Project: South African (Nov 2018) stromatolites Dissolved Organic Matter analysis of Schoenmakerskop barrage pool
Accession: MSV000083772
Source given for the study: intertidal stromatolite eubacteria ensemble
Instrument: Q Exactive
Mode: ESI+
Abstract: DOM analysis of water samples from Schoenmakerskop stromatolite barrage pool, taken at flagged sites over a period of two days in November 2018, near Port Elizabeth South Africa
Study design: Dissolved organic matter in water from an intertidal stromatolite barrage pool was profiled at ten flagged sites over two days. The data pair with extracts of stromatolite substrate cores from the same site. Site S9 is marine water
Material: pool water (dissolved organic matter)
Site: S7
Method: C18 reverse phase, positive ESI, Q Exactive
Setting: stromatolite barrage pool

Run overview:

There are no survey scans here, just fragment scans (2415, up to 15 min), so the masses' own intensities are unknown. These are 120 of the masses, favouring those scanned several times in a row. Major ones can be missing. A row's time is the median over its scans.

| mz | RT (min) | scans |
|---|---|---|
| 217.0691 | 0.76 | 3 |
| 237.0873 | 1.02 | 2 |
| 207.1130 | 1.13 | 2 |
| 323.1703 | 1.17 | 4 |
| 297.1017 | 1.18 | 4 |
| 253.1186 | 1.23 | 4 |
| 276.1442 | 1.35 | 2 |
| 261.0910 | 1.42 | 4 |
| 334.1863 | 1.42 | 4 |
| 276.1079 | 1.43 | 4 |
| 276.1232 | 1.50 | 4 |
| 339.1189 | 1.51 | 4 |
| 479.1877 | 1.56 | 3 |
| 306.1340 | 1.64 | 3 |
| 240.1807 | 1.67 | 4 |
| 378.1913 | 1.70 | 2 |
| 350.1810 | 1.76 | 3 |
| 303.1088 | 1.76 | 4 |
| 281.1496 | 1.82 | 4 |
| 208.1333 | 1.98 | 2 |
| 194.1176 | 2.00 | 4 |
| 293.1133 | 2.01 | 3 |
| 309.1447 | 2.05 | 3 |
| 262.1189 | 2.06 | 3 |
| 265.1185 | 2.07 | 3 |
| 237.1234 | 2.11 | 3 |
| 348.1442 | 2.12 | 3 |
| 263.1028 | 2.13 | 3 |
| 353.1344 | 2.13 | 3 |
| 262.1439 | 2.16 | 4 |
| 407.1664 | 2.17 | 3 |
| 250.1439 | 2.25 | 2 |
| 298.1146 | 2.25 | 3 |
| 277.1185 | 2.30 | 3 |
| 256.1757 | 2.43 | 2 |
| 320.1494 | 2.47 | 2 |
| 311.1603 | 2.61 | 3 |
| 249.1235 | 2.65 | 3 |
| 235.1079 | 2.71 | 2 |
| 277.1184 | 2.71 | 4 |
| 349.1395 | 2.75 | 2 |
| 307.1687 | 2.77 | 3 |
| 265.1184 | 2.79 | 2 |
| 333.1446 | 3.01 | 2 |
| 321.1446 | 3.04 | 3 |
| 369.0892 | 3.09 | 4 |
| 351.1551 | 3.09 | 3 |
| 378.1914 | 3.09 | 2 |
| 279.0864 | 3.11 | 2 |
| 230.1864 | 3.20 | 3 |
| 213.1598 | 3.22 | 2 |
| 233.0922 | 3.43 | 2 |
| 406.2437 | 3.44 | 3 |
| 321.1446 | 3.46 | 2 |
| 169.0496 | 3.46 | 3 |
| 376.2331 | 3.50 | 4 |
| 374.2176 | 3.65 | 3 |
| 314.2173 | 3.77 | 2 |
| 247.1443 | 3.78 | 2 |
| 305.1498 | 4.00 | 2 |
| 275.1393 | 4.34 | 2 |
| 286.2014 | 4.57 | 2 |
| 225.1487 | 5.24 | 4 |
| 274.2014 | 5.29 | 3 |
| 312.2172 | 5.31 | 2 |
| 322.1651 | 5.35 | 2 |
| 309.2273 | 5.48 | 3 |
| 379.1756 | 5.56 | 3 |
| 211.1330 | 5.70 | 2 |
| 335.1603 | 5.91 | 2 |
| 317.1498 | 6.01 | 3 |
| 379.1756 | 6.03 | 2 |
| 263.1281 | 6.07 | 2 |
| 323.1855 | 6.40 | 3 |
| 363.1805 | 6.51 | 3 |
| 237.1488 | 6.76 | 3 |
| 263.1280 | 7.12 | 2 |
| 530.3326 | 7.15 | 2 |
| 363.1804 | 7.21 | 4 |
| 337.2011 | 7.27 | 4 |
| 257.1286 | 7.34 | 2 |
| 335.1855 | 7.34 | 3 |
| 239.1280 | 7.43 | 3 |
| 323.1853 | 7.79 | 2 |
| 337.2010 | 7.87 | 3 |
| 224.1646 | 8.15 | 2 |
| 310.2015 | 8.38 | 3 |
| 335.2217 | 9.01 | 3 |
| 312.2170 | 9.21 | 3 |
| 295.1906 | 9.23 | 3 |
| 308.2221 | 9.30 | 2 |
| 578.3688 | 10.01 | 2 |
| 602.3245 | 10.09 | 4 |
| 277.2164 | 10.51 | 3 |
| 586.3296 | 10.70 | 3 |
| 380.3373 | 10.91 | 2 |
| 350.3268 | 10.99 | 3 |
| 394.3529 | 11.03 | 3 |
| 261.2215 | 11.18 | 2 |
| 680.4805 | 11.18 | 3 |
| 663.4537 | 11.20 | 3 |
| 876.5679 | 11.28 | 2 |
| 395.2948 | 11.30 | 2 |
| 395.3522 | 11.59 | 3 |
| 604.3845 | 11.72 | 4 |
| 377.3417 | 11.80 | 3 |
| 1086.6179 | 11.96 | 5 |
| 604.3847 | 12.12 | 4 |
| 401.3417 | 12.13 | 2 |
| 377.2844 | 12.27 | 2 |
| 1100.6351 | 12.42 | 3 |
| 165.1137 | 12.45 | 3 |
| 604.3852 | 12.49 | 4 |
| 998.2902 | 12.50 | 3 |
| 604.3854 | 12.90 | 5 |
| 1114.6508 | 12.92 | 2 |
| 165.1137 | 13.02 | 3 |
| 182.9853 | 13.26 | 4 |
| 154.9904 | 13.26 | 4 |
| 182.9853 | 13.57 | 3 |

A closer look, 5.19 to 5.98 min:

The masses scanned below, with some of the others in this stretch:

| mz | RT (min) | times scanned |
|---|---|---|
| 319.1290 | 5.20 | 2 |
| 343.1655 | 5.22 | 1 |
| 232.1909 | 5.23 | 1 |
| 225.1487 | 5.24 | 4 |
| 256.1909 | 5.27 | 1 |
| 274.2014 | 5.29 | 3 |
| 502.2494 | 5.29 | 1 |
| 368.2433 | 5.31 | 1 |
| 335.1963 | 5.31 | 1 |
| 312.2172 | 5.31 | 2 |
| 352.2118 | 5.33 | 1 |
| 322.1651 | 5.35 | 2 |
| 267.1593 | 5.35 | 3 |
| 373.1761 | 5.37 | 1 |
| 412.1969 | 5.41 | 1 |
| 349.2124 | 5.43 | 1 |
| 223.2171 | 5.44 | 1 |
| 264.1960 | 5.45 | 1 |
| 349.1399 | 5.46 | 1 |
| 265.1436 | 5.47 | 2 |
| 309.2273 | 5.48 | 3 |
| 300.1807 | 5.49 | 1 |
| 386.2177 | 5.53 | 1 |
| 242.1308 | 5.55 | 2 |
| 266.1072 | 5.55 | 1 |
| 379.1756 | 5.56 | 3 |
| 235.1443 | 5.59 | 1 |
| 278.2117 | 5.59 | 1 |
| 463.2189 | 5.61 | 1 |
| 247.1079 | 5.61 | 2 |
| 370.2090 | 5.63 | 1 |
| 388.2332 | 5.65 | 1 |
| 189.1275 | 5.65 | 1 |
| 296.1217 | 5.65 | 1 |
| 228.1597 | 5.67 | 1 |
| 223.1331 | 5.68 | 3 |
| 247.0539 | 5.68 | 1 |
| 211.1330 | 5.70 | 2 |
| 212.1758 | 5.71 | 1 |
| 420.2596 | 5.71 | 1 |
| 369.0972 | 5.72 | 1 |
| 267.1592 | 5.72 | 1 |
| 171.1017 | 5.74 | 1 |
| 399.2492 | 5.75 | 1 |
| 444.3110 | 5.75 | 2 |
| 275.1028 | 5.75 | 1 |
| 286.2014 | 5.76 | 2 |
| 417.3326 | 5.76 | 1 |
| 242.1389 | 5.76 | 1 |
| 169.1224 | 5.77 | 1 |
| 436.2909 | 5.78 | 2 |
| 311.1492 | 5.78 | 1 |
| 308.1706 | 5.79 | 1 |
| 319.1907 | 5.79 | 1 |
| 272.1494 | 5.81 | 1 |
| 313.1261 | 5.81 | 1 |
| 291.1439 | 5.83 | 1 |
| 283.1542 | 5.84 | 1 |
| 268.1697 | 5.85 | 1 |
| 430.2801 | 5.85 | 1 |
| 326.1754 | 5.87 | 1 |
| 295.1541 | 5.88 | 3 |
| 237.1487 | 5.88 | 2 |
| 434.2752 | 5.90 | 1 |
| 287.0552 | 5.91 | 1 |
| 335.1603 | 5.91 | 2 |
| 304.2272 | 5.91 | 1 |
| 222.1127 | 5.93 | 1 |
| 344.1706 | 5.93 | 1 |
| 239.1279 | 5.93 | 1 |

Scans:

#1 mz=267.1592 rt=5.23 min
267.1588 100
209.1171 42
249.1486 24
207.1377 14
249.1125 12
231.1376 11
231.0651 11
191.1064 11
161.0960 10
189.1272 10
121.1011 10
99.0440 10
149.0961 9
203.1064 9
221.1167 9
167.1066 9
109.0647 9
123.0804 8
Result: The ion is C15H23O4+. (p = 0.98).
Annotated peaks:
  267.1588 = precursor
  249.1486 = C15H21O3+ (loss of H2O)
  231.1376 = C15H19O2+ (loss of 2 H2O)
  221.1167 = C13H17O3+ (loss of C2H6O)
  209.1171 = C12H17O3+ (loss of C3H6O)
  207.1377 = C13H19O2+ (loss of C2H4O2)
  203.1064 = C13H15O2+
  191.1064 = C12H15O2+ (loss of C3H8O2)
  189.1272 = C13H17O+ (loss of C2H6O3)
  167.1066 = C10H15O2+
  161.0960 = C11H13O+
  149.0961 = C10H13O+
  109.0647 = C7H9O+
  99.0440 = C5H7O2+

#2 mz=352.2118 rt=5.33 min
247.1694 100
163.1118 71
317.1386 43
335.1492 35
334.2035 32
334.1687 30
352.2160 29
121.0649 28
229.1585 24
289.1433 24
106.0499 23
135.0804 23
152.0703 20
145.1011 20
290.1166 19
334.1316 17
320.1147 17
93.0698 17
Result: C19H30NO5+; most likely C19H29NO5 as [M+H]+. No structure assigned. (p = 0.82).
Annotated peaks:
  352.2160 = precursor
  289.1433 = C17H21O4+
  247.1694 = C16H23O2+
  229.1585 = C16H21O+
  163.1118 = C11H15O+
  152.0703 = C8H10NO2+
  121.0649 = C8H9O+
  106.0499 = C3H8NO3+
  93.0698 = C7H9+

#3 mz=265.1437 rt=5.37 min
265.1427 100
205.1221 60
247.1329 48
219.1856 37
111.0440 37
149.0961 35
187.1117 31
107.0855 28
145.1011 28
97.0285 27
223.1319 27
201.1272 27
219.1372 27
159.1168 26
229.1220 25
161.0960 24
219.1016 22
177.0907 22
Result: The ion is C15H21O4+. (p = 1.00).
Annotated peaks:
  265.1427 = precursor
  247.1329 = C15H19O3+ (loss of H2O)
  229.1220 = C15H17O2+ (loss of 2 H2O)
  223.1319 = C13H19O3+ (loss of C2H2O)
  219.1372 = C14H19O2+ (loss of CH2O2)
  219.1016 = C13H15O3+ (loss of C2H6O)
  205.1221 = C13H17O2+ (loss of C2H4O2)
  201.1272 = C14H17O+ (loss of CH2O2 + H2O)
  187.1117 = C13H15O+ (loss of C2H6O3)
  177.0907 = C11H13O2+ (loss of C4H8O2)
  161.0960 = C11H13O+
  159.1168 = C12H15+
  149.0961 = C10H13O+
  111.0440 = C6H7O2+
  107.0855 = C8H11+
  97.0285 = C5H5O2+
Possible structures for C15H22O5 [M+H-H2O]+ (probability):
  16% artemisinin, CC1CCC2C(C)C(=O)OC3OC4(C)CCC1C32OO4
  84% none of these

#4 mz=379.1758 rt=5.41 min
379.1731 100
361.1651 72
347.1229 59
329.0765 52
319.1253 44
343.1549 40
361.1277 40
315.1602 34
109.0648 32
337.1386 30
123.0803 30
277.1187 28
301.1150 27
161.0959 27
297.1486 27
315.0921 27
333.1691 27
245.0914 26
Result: C20H27O7+; most likely C20H26O7 as [M+H]+. No structure assigned. (p = 0.94).
Annotated peaks:
  379.1731 = precursor
  361.1651 = C20H25O6+ (loss of H2O)
  343.1549 = C20H23O5+ (loss of 2 H2O)
  333.1691 = C19H25O5+ (loss of CH2O2)
  297.1486 = C19H21O3+
  161.0959 = C11H13O+
  109.0648 = C7H9O+

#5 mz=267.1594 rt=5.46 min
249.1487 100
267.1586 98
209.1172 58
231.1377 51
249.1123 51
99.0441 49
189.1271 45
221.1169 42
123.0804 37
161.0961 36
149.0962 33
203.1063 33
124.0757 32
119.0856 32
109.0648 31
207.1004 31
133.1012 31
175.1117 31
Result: The ion is C15H23O4+. (p = 1.00).
Annotated peaks:
  267.1586 = precursor
  249.1487 = C15H21O3+ (loss of H2O)
  231.1377 = C15H19O2+ (loss of 2 H2O)
  221.1169 = C13H17O3+ (loss of C2H6O)
  209.1172 = C12H17O3+ (loss of C3H6O)
  203.1063 = C13H15O2+
  189.1271 = C13H17O+ (loss of C2H6O3)
  175.1117 = C12H15O+ (loss of C3H8O3)
  161.0961 = C11H13O+
  149.0962 = C10H13O+
  119.0856 = C9H11+
  109.0648 = C7H9O+
  99.0441 = C5H7O2+

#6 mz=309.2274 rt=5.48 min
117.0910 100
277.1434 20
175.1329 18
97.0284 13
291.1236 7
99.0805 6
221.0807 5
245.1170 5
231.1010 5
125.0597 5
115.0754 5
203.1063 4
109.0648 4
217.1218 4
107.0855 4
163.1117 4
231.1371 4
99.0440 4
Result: C15H33O6+; most likely C15H32O6 as [M+H]+. No structure assigned. (p = 0.94).
Annotated peaks:
  175.1329 = C9H19O3+
  125.0597 = C7H9O2+
  117.0910 = C6H13O2+
  115.0754 = C6H11O2+
  109.0648 = C7H9O+
  107.0855 = C8H11+
  99.0805 = C6H11O+
  97.0284 = C5H5O2+

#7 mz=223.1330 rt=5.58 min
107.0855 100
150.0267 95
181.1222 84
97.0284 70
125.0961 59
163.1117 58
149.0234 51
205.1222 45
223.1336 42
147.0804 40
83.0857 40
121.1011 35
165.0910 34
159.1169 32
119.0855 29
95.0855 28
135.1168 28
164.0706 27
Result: The ion is C13H19O3+. (p = 1.00).
Annotated peaks:
  223.1336 = precursor
  205.1222 = C13H17O2+ (loss of H2O)
  181.1222 = C11H17O2+ (loss of C2H2O)
  165.0910 = C10H13O2+ (loss of C3H6O)
  163.1117 = C11H15O+ (loss of C2H4O2)
  159.1169 = C12H15+ (loss of CH2O2 + H2O)
  147.0804 = C10H11O+ (loss of C3H8O2)
  135.1168 = C10H15+ (loss of C3H4O3)
  125.0961 = C8H13O+ (loss of C5H6O2)
  119.0855 = C9H11+
  107.0855 = C8H11+
  97.0284 = C5H5O2+
  95.0855 = C7H11+
  83.0857 = C6H11+

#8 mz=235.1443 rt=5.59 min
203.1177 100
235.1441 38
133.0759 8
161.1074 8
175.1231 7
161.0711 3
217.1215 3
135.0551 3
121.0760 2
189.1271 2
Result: C13H19N2O2+; most likely C13H18N2O2 as [M+H]+. No structure assigned. (p = 0.94).
Annotated peaks:
  235.1441 = precursor
  203.1177 = C12H15N2O+ (loss of CH4O)
  175.1231 = C11H15N2+ (loss of C2H4O2)
  161.1074 = C10H13N2+ (loss of C3H6O2)
  133.0759 = C8H9N2+
Possible structures for C13H18N2O2 [M+H]+ (probability):
  9% Fungerin, COC(=O)C=Cc1ncn(C)c1CC=C(C)C
  4% Visoltricin, COC(=O)C=Cc1c(CC=C(C)C)ncn1C
  87% none of these

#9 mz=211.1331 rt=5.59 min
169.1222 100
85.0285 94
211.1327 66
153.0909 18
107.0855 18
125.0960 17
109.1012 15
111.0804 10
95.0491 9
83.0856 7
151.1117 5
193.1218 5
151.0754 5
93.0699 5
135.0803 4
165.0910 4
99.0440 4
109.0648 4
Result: The ion is C12H19O3+. (p = 1.00).
Annotated peaks:
  211.1327 = precursor
  193.1218 = C12H17O2+ (loss of H2O)
  169.1222 = C10H17O2+ (loss of C2H2O)
  165.0910 = C10H13O2+ (loss of C2H6O)
  153.0909 = C9H13O2+ (loss of C3H6O)
  151.1117 = C10H15O+ (loss of C2H4O2)
  151.0754 = C9H11O2+ (loss of C3H8O)
  125.0960 = C8H13O+ (loss of C4H6O2)
  111.0804 = C7H11O+
  109.1012 = C8H13+
  107.0855 = C8H11+
  95.0491 = C6H7O+
  93.0699 = C7H9+
  85.0285 = C4H5O2+
  83.0856 = C6H11+

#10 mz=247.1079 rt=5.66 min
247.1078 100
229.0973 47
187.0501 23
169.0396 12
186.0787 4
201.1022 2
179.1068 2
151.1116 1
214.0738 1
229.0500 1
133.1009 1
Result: C13H15N2O3+; most likely C13H14N2O3 as [M+H]+. No structure assigned. (p = 0.97).
Annotated peaks:
  247.1078 = precursor
  229.0973 = C13H13N2O2+ (loss of H2O)
  187.0501 = C10H7N2O2+ (loss of C3H8O)

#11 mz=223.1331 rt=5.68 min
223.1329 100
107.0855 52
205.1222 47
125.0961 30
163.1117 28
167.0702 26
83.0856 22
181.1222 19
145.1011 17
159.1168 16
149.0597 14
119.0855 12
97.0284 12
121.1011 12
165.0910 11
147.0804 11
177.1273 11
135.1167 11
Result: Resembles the [M+H-H2O]+ spectrum of 2-(6-hydroxy-6-methyloctyl)-2H-furan-5-one (CCC(C)(O)CCCCCC1C=CC(=O)O1, m/z 209.1536); the precursor differs by +O -H2. That gives C13H19O3+. The scaffold is a hypothesis.
Annotated peaks:
  223.1329 = precursor
  205.1222 = C13H17O2+ (loss of H2O)
  177.1273 = C12H17O+ (loss of CH2O2)
  167.0702 = C9H11O3+ (loss of C4H8)
  163.1117 = C11H15O+ (loss of C2H4O2)
  149.0597 = C9H9O2+ (loss of C4H10O)
  147.0804 = C10H11O+ (loss of C3H8O2)
  135.1167 = C10H15+ (loss of C3H4O3)
  125.0961 = C8H13O+ (loss of C5H6O2)
  119.0855 = C9H11+
  107.0855 = C8H11+
  97.0284 = C5H5O2+
  83.0856 = C6H11+

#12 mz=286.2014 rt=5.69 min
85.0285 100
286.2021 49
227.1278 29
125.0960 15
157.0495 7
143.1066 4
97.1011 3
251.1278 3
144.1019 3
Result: The ion is C15H28NO4+. (p = 1.00). Class: Fatty Acyls.
Annotated peaks:
  286.2021 = precursor
  227.1278 = C12H19O4+ (loss of C3H9N)
  157.0495 = C7H9O4+
  125.0960 = C8H13O+
  85.0285 = C4H5O2+

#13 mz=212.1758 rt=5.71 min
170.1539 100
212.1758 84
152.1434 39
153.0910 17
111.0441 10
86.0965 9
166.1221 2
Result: Ion formula probably C11H22N3O+. (p = 0.69).
Annotated peaks:
  212.1758 = precursor
  170.1539 = C10H20NO+ (loss of CH2N2)
  152.1434 = C10H18N+ (loss of CH4N2O)
  86.0965 = C5H12N+

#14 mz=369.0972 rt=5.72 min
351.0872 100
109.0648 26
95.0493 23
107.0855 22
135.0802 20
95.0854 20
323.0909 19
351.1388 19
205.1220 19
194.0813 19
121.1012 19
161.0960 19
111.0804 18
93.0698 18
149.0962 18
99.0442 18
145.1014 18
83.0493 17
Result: The ion is C20H17O7+. (p = 0.98).
Annotated peaks:
  351.0872 = C20H15O6+ (loss of H2O)
  323.0909 = C19H15O5+ (loss of CH2O2)
  109.0648 = C7H9O+
  107.0855 = C8H11+
  99.0442 = C5H7O2+
  95.0493 = C6H7O+
  93.0698 = C7H9+
  83.0493 = C5H7O+

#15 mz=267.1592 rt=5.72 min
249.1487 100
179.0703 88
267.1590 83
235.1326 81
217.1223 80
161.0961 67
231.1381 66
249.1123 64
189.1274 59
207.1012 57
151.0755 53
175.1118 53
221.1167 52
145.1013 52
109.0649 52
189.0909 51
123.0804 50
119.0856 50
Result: The ion is C15H23O4+. (p = 1.00).
Annotated peaks:
  267.1590 = precursor
  249.1487 = C15H21O3+ (loss of H2O)
  235.1326 = C14H19O3+ (loss of CH4O)
  231.1381 = C15H19O2+ (loss of 2 H2O)
  221.1167 = C13H17O3+ (loss of C2H6O)
  217.1223 = C14H17O2+
  207.1012 = C12H15O3+ (loss of C3H8O)
  189.1274 = C13H17O+ (loss of C2H6O3)
  189.0909 = C12H13O2+
  179.0703 = C10H11O3+ (loss of C5H12O)
  175.1118 = C12H15O+ (loss of C3H8O3)
  161.0961 = C11H13O+
  151.0755 = C9H11O2+
  119.0856 = C9H11+
  109.0649 = C7H9O+

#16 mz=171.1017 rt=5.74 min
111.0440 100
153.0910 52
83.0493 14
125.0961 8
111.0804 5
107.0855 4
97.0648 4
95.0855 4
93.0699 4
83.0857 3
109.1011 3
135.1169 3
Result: C9H15O3+; most likely C9H14O3 as [M+H]+. No structure assigned. (p = 0.94).
Annotated peaks:
  153.0910 = C9H13O2+ (loss of H2O)
  125.0961 = C8H13O+ (loss of CH2O2)
  111.0804 = C7H11O+ (loss of C2H4O2)
  111.0440 = C6H7O2+ (loss of C3H8O)
  107.0855 = C8H11+ (loss of CH2O2 + H2O)
  97.0648 = C6H9O+ (loss of C3H6O2)
  83.0493 = C5H7O+ (loss of C4H8O2)
Possible structures for C9H14O3 [M+H]+ (probability):
  16% 4-hydroxybut-2-enyl 2-methylbut-2-enoate, CC=C(C)C(=O)OCC=CCO
  5% 3-Hexenyl pyruvate, CCC=CCCOC(=O)C(C)=O
  79% none of these

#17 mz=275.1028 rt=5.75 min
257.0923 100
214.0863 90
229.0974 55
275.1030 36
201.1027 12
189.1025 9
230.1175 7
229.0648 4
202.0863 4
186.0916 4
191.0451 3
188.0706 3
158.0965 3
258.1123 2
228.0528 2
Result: C14H15N2O4+; most likely C14H14N2O4 as [M+H]+. No structure assigned. (p = 0.77).
Annotated peaks:
  275.1030 = precursor
  257.0923 = C14H13N2O3+ (loss of H2O)
  229.0974 = C13H13N2O2+ (loss of CH2O2)
  214.0863 = C13H12NO2+ (loss of CH3NO2)
  202.0863 = C12H12NO2+ (loss of C2H3NO2)
  201.1027 = C12H13N2O+ (loss of C2H2O3)
  189.1025 = C11H13N2O+ (loss of C3H2O3)
  186.0916 = C12H12NO+ (loss of C2H3NO3)

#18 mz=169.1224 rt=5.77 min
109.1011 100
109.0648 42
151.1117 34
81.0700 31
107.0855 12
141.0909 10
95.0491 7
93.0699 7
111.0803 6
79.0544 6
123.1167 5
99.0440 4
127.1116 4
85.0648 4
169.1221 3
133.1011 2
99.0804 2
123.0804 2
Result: The ion is C10H17O2+. (p = 1.00).
Annotated peaks:
  169.1221 = precursor
  151.1117 = C10H15O+ (loss of H2O)
  141.0909 = C8H13O2+ (loss of C2H4)
  127.1116 = C8H15O+ (loss of C2H2O)
  123.1167 = C9H15+ (loss of CH2O2)
  111.0803 = C7H11O+ (loss of C3H6O)
  109.1011 = C8H13+ (loss of C2H4O2)
  109.0648 = C7H9O+ (loss of C3H8O)
  107.0855 = C8H11+ (loss of C2H6O2)
  99.0440 = C5H7O2+ (loss of C5H10)
  95.0491 = C6H7O+ (loss of C4H10O)
  93.0699 = C7H9+ (loss of C3H8O2)
  81.0700 = C6H9+ (loss of C4H8O2)
  79.0544 = C6H7+ (loss of C4H10O2)

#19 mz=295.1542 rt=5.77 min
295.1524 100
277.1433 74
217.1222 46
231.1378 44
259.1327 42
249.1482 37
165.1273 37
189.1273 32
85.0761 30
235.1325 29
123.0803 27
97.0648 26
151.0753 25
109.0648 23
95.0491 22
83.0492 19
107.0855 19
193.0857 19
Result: C16H23O5+; most likely C16H22O5 as [M+H]+. No structure assigned. (p = 0.81).
Annotated peaks:
  295.1524 = precursor
  277.1433 = C16H21O4+ (loss of H2O)
  259.1327 = C16H19O3+ (loss of 2 H2O)
  249.1482 = C15H21O3+ (loss of CH2O2)
  235.1325 = C14H19O3+ (loss of C2H4O2)
  231.1378 = C15H19O2+ (loss of CH2O2 + H2O)
  217.1222 = C14H17O2+ (loss of C2H6O3)
  193.0857 = C11H13O3+
  189.1273 = C13H17O+
  165.1273 = C11H17O+
  151.0753 = C9H11O2+
  109.0648 = C7H9O+
  107.0855 = C8H11+
  97.0648 = C6H9O+
  95.0491 = C6H7O+
  83.0492 = C5H7O+
Possible structures for C16H22O5 [M+H]+ (probability):
  12% CC1=C(C=O)OC2OC3(C)CCC4C(C)CCC1C24OO3
  3% CC=C1C(=O)OC2OC3(C)CCC4C(C)CCC1C24OO3
  85% none of these

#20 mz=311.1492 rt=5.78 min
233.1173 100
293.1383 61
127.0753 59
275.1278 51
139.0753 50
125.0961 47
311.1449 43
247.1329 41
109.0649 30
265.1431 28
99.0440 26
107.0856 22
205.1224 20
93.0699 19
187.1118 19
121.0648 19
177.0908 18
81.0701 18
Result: C16H23O6+; most likely C16H22O6 as [M+H]+. No structure assigned. (p = 0.92).
Annotated peaks:
  293.1383 = C16H21O5+ (loss of H2O)
  275.1278 = C16H19O4+ (loss of 2 H2O)
  265.1431 = C15H21O4+ (loss of CH2O2)
  247.1329 = C15H19O3+ (loss of CH2O2 + H2O)
  233.1173 = C14H17O3+ (loss of C2H6O3)
  205.1224 = C13H17O2+
  187.1118 = C13H15O+
  177.0908 = C11H13O2+
  139.0753 = C8H11O2+
  127.0753 = C7H11O2+
  125.0961 = C8H13O+
  121.0648 = C8H9O+
  109.0649 = C7H9O+
  107.0856 = C8H11+
  99.0440 = C5H7O2+
  93.0699 = C7H9+
  81.0701 = C6H9+

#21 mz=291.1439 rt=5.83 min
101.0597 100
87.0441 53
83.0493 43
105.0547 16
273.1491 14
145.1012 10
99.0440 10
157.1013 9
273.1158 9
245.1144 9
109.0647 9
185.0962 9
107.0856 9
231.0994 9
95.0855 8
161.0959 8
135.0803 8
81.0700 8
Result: C13H23O7+; most likely C13H22O7 as [M+H]+. No structure assigned. (p = 0.95).
Annotated peaks:
  161.0959 = C11H13O+
  157.1013 = C12H13+
  109.0647 = C7H9O+
  107.0856 = C8H11+
  105.0547 = C4H9O3+
  101.0597 = C5H9O2+
  99.0440 = C5H7O2+
  95.0855 = C7H11+
  87.0441 = C4H7O2+
  83.0493 = C5H7O+
  81.0700 = C6H9+

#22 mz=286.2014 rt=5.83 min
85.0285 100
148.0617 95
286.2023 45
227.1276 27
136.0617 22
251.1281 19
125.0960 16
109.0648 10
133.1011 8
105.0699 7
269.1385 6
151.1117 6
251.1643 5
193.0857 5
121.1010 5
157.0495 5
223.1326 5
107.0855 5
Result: [M+H]+ of CAR 8:1, C15H27NO4 (rule-based lipid annotation).
Annotated peaks:
  286.2023 = precursor
  251.1643 = C15H23O3+ (loss of H2O + NH3)
  227.1276 = C12H19O4+ (loss of C3H9N)
  223.1326 = C13H19O3+
  157.0495 = C7H9O4+
  151.1117 = C10H15O+
  125.0960 = C8H13O+
  109.0648 = C7H9O+
  107.0855 = C8H11+
  105.0699 = C8H9+
  85.0285 = C4H5O2+

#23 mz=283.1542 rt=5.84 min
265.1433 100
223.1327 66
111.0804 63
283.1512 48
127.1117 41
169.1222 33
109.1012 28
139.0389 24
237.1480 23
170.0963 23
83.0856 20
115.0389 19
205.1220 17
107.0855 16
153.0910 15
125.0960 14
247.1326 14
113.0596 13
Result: The ion is C15H23O5+. (p = 1.00).
Annotated peaks:
  283.1512 = precursor
  265.1433 = C15H21O4+ (loss of H2O)
  247.1326 = C15H19O3+ (loss of 2 H2O)
  237.1480 = C14H21O3+ (loss of CH2O2)
  223.1327 = C13H19O3+ (loss of C2H4O2)
  205.1220 = C13H17O2+ (loss of C2H6O3)
  169.1222 = C10H17O2+
  153.0910 = C9H13O2+
  139.0389 = C7H7O3+
  127.1117 = C8H15O+
  125.0960 = C8H13O+
  115.0389 = C5H7O3+
  113.0596 = C6H9O2+
  111.0804 = C7H11O+
  109.1012 = C8H13+
  107.0855 = C8H11+
  83.0856 = C6H11+

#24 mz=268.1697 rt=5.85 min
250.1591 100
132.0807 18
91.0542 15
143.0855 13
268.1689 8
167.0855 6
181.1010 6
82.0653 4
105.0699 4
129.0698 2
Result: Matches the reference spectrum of Azacyclonol. Formula C18H21NO, ion [M+H]+, structure OC(c1ccccc1)(c1ccccc1)C1CCNCC1. Class: Benzenoids > Benzene and substituted derivatives.
Annotated peaks:
  268.1689 = precursor
  250.1591 = C18H20N+ (loss of H2O)
  181.1010 = C14H13+ (loss of C4H9NO)
  167.0855 = C13H11+
  143.0855 = C11H11+
  132.0807 = C9H10N+
  105.0699 = C8H9+
  91.0542 = C7H7+

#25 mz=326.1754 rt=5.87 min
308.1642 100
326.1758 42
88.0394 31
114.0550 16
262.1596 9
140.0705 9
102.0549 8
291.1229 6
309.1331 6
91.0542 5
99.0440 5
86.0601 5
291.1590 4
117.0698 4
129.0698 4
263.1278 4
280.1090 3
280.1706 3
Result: C20H24NO3+; most likely C20H23NO3 as [M+H]+. No structure assigned. (p = 0.99).
Annotated peaks:
  326.1758 = precursor
  308.1642 = C20H22NO2+ (loss of H2O)
  262.1596 = C19H20N+ (loss of CH2O2 + H2O)
  140.0705 = C7H10NO2+
  114.0550 = C5H8NO2+
  102.0549 = C4H8NO2+
  99.0440 = C5H7O2+
  91.0542 = C7H7+
  88.0394 = C3H6NO2+
  86.0601 = C4H8NO+
Possible structures for C20H23NO3 [M+H]+ (probability):
  17% O=C(O)CN1CCC(C(O)(c2ccccc2)c2ccccc2)CC1 (in silico)
  83% none of these

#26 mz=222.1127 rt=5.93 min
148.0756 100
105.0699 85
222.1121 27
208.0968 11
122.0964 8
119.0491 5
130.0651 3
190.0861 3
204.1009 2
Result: C12H16NO3+; most likely C12H15NO3 as [M+H]+. No structure assigned. (p = 1.00). Class: Fatty Acyls.
Annotated peaks:
  222.1121 = precursor
  208.0968 = C11H14NO3+ (loss of CH2)
  148.0756 = C9H10NO+ (loss of C3H6O2)
  122.0964 = C8H12N+
  119.0491 = C8H7O+
  105.0699 = C8H9+
Possible structures for C12H15NO3 [M+H]+ (probability):
  18% methyl 3-oxo-3-(2-phenylethylamino)propanoate, COC(=O)CC(=O)NCCc1ccccc1
  4% O=C(O)CCC(=O)NCCc1ccccc1
  78% none of these

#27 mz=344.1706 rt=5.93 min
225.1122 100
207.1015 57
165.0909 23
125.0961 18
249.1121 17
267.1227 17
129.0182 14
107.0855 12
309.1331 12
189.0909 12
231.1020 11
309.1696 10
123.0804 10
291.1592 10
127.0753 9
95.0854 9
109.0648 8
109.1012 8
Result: C16H26NO7+; most likely C16H22O7 as [M+NH4]+. No structure assigned. (p = 0.97).
Annotated peaks:
  309.1331 = C16H21O6+ (loss of H2O + NH3)
  267.1227 = C14H19O5+ (loss of C2H7NO2)
  249.1121 = C14H17O4+
  231.1020 = C14H15O3+
  225.1122 = C12H17O4+
  207.1015 = C12H15O3+
  189.0909 = C12H13O2+
  165.0909 = C10H13O2+
  129.0182 = C5H5O4+
  127.0753 = C7H11O2+
  125.0961 = C8H13O+
  109.1012 = C8H13+
  109.0648 = C7H9O+
  107.0855 = C8H11+
  95.0854 = C7H11+

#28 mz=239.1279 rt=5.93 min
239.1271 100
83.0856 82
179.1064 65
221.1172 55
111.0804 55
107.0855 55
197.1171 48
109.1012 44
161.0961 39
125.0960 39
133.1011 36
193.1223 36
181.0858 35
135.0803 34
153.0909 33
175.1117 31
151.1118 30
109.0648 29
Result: C13H19O4+; most likely C13H18O4 as [M+H]+. No structure assigned. (p = 0.93). Class: Benzene and substituted derivatives.
Annotated peaks:
  239.1271 = precursor
  221.1172 = C13H17O3+ (loss of H2O)
  197.1171 = C11H17O3+ (loss of C2H2O)
  193.1223 = C12H17O2+ (loss of CH2O2)
  181.0858 = C10H13O3+ (loss of C3H6O)
  179.1064 = C11H15O2+ (loss of C2H4O2)
  175.1117 = C12H15O+ (loss of CH2O2 + H2O)
  161.0961 = C11H13O+ (loss of C2H6O3)
  153.0909 = C9H13O2+ (loss of C4H6O2)
  151.1118 = C10H15O+ (loss of C3H4O3)
  125.0960 = C8H13O+
  111.0804 = C7H11O+
  109.1012 = C8H13+
  109.0648 = C7H9O+
  107.0855 = C8H11+
  83.0856 = C6H11+

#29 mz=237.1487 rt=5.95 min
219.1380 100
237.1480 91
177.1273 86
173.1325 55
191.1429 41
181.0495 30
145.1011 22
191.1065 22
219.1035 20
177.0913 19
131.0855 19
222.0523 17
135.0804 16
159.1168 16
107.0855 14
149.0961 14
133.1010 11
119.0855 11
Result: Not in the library, but it fragments like parthenolide (C=C1C(=O)OC2C1CCC(C)=CCCC1(C)OC21) offset by -12.0000 = -C. Likely C14H20O3, observed as [M+H]+. The scaffold is a hypothesis.
Annotated peaks:
  237.1480 = precursor
  219.1380 = C14H19O2+ (loss of H2O)
  191.1429 = C13H19O+ (loss of CH2O2)
  191.1065 = C12H15O2+ (loss of C2H6O)
  177.1273 = C12H17O+ (loss of C2H4O2)
  177.0913 = C11H13O2+ (loss of C3H8O)
  173.1325 = C13H17+ (loss of CH2O2 + H2O)
  159.1168 = C12H15+ (loss of C2H6O3)
  149.0961 = C10H13O+ (loss of C4H8O2)
  131.0855 = C10H11+
  119.0855 = C9H11+
  107.0855 = C8H11+

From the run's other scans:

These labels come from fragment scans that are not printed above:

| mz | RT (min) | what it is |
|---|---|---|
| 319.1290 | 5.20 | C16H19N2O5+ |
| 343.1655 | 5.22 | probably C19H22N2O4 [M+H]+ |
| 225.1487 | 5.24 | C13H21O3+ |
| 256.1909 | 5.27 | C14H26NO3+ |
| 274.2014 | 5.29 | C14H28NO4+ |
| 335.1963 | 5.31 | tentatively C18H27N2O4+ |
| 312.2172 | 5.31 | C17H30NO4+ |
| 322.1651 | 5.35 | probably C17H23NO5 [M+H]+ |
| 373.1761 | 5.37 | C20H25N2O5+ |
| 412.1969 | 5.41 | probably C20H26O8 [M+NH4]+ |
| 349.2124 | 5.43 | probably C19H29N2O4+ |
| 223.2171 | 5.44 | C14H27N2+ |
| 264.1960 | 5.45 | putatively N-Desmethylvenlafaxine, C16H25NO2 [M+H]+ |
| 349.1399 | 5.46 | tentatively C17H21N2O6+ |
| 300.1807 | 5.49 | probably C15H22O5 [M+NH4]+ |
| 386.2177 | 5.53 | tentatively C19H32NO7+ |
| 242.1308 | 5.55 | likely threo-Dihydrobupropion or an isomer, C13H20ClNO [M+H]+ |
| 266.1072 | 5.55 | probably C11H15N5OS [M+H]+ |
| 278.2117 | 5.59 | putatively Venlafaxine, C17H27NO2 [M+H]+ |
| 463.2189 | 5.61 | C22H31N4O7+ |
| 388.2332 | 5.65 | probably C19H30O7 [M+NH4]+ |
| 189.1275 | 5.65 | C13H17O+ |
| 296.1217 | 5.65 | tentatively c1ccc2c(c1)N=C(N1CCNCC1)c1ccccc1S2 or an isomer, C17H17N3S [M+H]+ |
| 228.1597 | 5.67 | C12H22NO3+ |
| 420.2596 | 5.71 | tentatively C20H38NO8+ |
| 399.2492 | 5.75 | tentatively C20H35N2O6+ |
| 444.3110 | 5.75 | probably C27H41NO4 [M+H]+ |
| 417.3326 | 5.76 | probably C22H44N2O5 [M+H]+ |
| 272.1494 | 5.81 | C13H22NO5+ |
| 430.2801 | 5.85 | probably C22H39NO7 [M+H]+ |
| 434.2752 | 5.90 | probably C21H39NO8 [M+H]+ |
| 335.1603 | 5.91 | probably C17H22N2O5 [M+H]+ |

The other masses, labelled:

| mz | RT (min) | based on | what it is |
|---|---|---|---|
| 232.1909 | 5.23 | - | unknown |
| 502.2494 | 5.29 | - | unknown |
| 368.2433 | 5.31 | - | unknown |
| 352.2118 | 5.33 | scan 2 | probably C19H29NO5 [M+H]+ |
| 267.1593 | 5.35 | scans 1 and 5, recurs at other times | C15H23O4+ (perhaps background, or a peak's tail) |
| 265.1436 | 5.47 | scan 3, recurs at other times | C15H21O4+ (perhaps background, or a peak's tail) |
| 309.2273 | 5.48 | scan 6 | probably C15H32O6 [M+H]+ |
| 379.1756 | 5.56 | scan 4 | probably C20H26O7 [M+H]+ |
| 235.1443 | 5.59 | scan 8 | probably C13H18N2O2 [M+H]+ |
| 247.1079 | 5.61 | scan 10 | probably C13H14N2O3 [M+H]+ |
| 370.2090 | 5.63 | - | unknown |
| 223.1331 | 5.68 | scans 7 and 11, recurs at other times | C13H19O3+ (perhaps background, or a peak's tail) |
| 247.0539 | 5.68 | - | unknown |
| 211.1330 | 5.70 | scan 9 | C12H19O3+ |
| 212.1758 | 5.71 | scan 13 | tentatively C11H22N3O+ |
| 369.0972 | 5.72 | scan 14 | C20H17O7+ |
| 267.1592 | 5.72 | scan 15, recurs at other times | C15H23O4+ (perhaps background, or a peak's tail) |
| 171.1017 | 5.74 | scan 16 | probably C9H14O3 [M+H]+ |
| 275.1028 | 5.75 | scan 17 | probably C14H14N2O4 [M+H]+ |
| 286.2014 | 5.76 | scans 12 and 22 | CAR 8:1, C15H27NO4 [M+H]+ |
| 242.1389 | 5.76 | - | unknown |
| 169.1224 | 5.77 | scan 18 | C10H17O2+ |
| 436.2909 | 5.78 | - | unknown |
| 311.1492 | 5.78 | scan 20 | probably C16H22O6 [M+H]+ |
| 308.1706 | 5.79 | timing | probably [M+NH4]+ of the molecule that gives 291.1439 (C13H22O7) |
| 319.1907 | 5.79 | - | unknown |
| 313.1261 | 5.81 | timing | probably [M+Na]+ of the molecule that gives 291.1439 (C13H22O7) |
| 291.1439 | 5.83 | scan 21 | probably C13H22O7 [M+H]+ |
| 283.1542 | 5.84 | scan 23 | C15H23O5+ |
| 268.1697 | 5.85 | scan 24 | putatively Azacyclonol, C18H21NO [M+H]+ |
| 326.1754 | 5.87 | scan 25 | probably C20H23NO3 [M+H]+ |
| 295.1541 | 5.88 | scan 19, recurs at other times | probably C16H22O5 [M+H]+ (perhaps background, or a peak's tail) |
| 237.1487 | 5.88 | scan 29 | probably C14H20O3 [M+H]+ |
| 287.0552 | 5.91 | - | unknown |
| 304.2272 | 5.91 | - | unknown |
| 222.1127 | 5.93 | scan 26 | probably C12H15NO3 [M+H]+ |
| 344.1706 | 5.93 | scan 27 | probably C16H22O7 [M+NH4]+ |
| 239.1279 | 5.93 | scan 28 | probably C13H18O4 [M+H]+ |

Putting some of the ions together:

- At 5.83 min, 3 masses probably come from one molecule, C13H22O7: 291.1439 [M+H]+, 313.1261 [M+Na]+ and 308.1706 [M+NH4]+.